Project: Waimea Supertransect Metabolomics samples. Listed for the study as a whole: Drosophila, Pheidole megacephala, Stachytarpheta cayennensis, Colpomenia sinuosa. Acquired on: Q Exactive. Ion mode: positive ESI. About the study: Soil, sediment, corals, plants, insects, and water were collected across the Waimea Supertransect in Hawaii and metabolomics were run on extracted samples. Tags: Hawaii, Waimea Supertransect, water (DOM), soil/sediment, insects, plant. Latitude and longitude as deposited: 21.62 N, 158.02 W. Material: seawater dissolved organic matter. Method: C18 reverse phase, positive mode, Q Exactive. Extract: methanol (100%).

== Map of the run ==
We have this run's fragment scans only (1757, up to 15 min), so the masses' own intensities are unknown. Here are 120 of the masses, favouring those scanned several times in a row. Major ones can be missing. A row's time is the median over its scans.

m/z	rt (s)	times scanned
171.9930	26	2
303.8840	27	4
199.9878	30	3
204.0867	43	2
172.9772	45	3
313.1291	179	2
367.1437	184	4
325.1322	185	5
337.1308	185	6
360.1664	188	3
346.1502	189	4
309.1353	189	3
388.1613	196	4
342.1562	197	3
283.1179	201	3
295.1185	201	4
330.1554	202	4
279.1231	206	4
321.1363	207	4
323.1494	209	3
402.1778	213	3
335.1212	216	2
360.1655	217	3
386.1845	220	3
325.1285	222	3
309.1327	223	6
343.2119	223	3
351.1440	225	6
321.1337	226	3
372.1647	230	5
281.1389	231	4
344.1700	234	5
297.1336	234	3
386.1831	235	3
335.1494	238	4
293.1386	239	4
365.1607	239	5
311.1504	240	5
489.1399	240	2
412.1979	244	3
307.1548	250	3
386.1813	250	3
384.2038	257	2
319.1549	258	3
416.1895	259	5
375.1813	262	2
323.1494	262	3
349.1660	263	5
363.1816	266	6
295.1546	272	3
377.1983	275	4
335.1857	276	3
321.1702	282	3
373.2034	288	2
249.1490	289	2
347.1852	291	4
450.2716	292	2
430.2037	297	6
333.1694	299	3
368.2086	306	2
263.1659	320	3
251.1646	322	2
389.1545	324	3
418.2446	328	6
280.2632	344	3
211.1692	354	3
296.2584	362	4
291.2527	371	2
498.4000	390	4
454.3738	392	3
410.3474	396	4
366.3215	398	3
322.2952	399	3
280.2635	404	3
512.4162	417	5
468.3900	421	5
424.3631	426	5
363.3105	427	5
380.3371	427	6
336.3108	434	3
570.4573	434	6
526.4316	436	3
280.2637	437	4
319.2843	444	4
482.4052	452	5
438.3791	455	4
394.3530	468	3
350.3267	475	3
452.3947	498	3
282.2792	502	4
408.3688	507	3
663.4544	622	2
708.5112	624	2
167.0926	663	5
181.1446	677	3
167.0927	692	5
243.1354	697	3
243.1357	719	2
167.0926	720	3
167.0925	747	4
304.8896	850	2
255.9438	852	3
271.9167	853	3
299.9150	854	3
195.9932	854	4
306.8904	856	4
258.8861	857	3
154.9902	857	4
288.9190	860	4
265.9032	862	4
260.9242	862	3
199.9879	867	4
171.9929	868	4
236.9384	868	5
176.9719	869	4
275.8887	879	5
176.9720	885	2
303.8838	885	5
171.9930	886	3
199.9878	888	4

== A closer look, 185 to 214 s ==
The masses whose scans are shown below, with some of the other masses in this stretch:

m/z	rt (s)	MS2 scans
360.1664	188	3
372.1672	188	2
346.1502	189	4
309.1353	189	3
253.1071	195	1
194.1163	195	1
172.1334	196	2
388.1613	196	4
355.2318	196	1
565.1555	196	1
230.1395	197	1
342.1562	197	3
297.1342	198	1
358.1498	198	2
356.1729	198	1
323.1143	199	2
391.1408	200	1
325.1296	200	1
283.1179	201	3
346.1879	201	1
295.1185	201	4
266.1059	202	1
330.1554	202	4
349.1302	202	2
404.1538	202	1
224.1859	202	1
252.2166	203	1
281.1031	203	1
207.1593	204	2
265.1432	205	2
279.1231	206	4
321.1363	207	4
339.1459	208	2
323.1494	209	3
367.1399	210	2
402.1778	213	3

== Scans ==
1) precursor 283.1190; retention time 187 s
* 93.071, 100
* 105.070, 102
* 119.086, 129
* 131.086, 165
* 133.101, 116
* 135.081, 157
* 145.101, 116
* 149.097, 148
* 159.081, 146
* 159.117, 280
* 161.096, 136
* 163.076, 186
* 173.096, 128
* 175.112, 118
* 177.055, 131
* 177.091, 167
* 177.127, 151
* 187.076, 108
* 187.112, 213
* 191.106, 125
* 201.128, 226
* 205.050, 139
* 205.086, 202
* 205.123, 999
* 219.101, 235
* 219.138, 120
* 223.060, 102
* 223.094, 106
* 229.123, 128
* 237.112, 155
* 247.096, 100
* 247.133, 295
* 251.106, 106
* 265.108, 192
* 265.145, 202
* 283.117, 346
Likely calcium adduct ion: CaC11H24O4Na+.

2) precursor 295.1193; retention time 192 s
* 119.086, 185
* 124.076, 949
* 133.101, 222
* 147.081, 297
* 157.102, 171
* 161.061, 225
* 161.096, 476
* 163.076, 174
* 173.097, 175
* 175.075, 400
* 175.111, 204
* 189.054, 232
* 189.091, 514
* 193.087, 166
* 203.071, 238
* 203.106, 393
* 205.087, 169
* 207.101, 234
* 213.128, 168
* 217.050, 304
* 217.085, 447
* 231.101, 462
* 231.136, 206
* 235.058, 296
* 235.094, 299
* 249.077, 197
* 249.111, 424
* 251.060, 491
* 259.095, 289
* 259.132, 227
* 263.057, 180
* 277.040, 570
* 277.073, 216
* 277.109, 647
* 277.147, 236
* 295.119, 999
Likely calcium adduct ion: CaC12H24O4Na+.

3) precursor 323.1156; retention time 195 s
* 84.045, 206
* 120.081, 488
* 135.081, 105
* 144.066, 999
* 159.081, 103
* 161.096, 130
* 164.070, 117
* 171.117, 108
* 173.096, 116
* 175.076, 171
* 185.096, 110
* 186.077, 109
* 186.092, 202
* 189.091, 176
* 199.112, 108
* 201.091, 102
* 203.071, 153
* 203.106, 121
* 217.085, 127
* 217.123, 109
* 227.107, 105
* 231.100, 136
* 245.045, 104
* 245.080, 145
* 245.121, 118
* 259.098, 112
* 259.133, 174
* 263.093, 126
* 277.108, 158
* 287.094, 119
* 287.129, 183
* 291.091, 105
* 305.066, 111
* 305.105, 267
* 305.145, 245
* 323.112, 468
Formula candidates: C17H15N4O3+, score 0.12. Mass differences fit CH4O to 291.091. By mass alone: 171.117 C13H15+, 144.066 C6H10NO3+, 120.081 C8H10N+, 84.045 C4H6NO+. Often a marker: 120.081 (phenylalanine immonium), 84.045 (glutamate or glutamine fragment); isomers are possible.

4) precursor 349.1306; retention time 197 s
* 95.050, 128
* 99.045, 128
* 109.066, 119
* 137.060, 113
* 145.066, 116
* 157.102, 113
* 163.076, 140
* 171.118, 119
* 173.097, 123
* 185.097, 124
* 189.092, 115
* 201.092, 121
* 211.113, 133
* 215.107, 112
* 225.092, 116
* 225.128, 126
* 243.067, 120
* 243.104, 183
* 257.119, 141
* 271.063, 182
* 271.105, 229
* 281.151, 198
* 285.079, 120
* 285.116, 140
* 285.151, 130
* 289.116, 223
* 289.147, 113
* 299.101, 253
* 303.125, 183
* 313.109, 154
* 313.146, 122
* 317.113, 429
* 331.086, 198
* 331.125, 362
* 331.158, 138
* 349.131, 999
Likely calcium adduct ion: CaC15H23N3O4+.

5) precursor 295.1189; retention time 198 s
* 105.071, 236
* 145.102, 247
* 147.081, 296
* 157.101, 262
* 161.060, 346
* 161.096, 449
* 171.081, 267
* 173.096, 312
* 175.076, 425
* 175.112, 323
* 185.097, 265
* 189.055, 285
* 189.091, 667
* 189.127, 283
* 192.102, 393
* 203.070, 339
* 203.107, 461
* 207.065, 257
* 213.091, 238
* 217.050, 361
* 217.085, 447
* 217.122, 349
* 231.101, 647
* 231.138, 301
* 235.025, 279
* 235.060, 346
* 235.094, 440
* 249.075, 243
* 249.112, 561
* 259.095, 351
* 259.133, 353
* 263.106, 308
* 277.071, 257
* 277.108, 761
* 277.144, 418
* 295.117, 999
Ion C15H19O6+, likely [M+H]+ of C15H18O6; structure open.
Structure candidates for C15H18O6 [M+H]+, most likely first:
Merrilactone A, CC12OC3C4(C)C(=O)OCC4(C)C4(CC1O)OC(=O)CC324, p=10%
other, p=90%

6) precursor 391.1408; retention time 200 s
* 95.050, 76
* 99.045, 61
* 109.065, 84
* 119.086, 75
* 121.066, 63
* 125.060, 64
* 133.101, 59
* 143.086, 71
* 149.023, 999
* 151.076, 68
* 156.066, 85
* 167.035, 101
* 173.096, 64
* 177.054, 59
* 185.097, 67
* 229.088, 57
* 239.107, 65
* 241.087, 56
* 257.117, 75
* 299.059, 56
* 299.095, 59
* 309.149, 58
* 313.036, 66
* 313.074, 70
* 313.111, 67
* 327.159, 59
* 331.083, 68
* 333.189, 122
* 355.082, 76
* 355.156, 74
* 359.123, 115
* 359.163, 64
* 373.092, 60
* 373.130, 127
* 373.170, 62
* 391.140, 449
Best ion formula, uncertain: C20H23O8+. This scan alone may not settle the call.
Structure candidates for C20H22O8 [M+H]+, most likely first:
Cordyanhydride A, CCC=CC1=C(CC(CC)CC2=C(CCC(=O)O)C(=O)OC2=O)C(=O)OC1=O, p=10%
other, p=90%

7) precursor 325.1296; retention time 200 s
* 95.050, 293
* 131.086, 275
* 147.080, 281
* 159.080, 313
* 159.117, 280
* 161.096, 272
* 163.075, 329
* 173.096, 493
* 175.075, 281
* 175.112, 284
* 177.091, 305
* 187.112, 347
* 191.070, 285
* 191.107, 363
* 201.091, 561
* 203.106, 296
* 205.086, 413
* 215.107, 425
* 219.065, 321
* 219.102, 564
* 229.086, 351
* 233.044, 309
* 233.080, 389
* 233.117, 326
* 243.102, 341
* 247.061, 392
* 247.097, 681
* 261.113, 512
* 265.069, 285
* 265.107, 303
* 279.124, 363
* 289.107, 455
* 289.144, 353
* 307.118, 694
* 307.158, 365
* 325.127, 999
Reads as metal adduct ion.

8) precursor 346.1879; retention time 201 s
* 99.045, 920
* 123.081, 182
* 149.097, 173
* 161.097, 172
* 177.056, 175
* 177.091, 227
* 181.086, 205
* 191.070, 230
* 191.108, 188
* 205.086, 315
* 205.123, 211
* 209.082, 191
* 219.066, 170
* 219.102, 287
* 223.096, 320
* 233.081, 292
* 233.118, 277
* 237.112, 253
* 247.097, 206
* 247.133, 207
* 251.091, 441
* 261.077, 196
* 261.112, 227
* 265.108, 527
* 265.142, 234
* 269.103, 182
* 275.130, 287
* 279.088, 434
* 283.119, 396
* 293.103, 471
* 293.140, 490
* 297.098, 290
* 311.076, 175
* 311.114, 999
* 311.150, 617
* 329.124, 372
Fragments: 311.150 C16H23O6+, 99.045 C5H7O2+. Ion C16H28NO7+, likely [M+NH4]+ of C16H24O7; structure open.

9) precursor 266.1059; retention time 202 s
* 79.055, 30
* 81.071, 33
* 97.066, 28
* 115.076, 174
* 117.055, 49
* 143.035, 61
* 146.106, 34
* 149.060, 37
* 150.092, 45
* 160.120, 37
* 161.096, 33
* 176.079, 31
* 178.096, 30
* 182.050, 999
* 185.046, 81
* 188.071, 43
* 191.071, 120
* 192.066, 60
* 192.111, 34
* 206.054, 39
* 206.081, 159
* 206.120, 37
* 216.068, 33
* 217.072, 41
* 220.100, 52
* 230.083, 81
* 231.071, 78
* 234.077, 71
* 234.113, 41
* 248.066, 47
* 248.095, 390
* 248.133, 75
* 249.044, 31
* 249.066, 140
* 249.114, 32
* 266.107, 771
Likely calcium adduct ion: CaC12H20NO3+.

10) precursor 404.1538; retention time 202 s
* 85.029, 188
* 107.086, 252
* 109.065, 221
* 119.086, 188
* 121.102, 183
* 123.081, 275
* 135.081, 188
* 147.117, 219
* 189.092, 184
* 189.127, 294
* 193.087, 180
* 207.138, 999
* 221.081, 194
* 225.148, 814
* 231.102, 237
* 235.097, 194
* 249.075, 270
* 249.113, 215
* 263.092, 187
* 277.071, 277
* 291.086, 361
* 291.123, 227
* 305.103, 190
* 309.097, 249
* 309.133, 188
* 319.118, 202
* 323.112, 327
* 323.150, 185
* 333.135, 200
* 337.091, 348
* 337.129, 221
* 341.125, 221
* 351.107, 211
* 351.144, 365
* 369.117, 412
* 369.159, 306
Ion C17H26NO10+, likely [M+NH4]+ of C17H22O10; structure open. This scan alone may not settle the call.

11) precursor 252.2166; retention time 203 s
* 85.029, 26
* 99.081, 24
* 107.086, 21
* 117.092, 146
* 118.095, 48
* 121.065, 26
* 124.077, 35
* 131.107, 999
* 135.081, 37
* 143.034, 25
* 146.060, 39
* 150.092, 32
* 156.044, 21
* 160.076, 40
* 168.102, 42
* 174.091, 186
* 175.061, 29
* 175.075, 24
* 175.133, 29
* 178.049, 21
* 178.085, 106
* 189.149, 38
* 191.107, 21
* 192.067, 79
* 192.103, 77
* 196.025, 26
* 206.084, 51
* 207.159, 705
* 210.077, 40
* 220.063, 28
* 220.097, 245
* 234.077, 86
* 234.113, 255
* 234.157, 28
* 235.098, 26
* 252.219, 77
Ion C12H30NO4+, likely [M+NH4]+ of C12H26O4; structure open. This scan alone may not settle the call.

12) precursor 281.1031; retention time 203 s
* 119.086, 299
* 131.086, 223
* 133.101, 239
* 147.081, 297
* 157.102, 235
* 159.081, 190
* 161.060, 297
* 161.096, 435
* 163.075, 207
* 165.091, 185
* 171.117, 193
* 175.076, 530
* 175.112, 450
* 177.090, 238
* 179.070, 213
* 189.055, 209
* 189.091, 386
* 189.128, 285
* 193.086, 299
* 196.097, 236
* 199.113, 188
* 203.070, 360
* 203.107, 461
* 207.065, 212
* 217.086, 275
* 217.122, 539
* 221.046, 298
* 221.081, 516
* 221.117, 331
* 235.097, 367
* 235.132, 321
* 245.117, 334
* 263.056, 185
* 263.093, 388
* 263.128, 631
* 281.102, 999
Peaks explained: 221.081 C12H13O4+, 203.107 C13H15O2+, 175.076 C11H11O2+. The ion is C14H17O6+.

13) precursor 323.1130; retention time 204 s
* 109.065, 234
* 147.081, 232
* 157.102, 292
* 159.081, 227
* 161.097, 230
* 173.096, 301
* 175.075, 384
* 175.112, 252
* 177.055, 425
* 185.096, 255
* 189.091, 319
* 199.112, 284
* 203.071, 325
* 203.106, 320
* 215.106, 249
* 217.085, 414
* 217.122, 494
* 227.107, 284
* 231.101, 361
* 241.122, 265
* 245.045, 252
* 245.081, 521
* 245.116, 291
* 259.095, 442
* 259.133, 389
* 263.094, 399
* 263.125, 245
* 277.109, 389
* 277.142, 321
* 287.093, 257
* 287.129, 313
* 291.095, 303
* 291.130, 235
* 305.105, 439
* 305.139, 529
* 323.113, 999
Best ion formula, uncertain: C16H19O7+. This scan alone may not settle the call.

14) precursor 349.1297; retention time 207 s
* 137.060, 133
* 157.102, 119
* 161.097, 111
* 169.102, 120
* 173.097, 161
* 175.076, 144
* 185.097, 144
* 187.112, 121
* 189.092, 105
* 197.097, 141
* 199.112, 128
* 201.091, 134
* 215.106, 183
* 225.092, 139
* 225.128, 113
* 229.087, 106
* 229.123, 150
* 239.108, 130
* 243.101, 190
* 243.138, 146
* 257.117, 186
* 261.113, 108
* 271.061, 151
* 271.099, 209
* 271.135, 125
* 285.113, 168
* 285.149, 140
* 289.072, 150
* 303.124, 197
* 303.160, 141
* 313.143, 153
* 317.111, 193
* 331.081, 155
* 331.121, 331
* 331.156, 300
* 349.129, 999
Likely calcium adduct ion: CaC15H26O5Na+.

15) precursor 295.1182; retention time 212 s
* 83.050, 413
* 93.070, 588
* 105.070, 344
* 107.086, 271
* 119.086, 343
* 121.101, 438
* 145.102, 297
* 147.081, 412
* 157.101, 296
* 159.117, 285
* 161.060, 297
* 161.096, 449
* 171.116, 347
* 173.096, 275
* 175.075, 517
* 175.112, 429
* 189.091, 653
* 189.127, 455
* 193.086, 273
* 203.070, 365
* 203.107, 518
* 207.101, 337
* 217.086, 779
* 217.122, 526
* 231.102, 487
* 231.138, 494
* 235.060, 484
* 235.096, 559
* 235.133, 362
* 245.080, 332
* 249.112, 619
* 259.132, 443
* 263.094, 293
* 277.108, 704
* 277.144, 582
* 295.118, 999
The ion is C15H19O6+.

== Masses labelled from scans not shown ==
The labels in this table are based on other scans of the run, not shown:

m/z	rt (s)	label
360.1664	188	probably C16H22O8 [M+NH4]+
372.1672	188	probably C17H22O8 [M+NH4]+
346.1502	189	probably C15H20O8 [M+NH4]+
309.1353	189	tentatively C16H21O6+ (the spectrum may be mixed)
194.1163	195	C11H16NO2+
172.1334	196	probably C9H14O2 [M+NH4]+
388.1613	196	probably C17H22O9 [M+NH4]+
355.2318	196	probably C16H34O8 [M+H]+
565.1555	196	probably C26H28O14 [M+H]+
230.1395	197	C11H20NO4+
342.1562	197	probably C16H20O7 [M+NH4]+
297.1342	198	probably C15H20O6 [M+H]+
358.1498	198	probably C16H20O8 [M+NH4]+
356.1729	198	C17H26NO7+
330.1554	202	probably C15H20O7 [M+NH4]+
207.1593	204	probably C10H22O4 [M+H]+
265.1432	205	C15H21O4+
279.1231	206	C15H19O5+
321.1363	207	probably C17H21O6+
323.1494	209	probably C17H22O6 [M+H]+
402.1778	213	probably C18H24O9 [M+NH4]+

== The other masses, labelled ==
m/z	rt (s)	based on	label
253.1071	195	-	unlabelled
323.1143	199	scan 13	tentatively C16H19O7+
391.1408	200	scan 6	tentatively C20H23O8+
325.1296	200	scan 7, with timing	probably [M+H]+ of the molecule that gives 342.1562 (C16H20O7)
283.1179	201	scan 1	probably a calcium adduct ion
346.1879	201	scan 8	probably C16H24O7 [M+NH4]+
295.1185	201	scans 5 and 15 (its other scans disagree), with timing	probably [M+H-H2O]+ of the molecule that gives 330.1554 (C15H20O7)
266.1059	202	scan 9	probably a calcium adduct ion
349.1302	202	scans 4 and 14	probably a calcium adduct ion
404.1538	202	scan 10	probably C17H22O10 [M+NH4]+
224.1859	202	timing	probably [M+NH4]+ of the molecule that gives 207.1593 (C10H22O4)
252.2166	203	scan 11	probably C12H26O4 [M+NH4]+
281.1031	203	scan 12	C14H17O6+
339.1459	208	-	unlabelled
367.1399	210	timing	probably [M+H-H2O]+ of the molecule that gives 402.1778 (C18H24O9)

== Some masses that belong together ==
- At 197 s, 2 masses probably come from one molecule, C16H20O7: 342.1562 [M+NH4]+ and 325.1296 [M+H]+.
- At 202 s, 2 masses probably come from one molecule, C15H20O7: 330.1554 [M+NH4]+ and 295.1185 [M+H-H2O]+.
- At 204 s, 2 masses probably come from one molecule, C10H22O4: 207.1593 [M+H]+ and 224.1859 [M+NH4]+.
- At 213 s, 2 masses probably come from one molecule, C18H24O9: 402.1778 [M+NH4]+ and 367.1399 [M+H-H2O]+.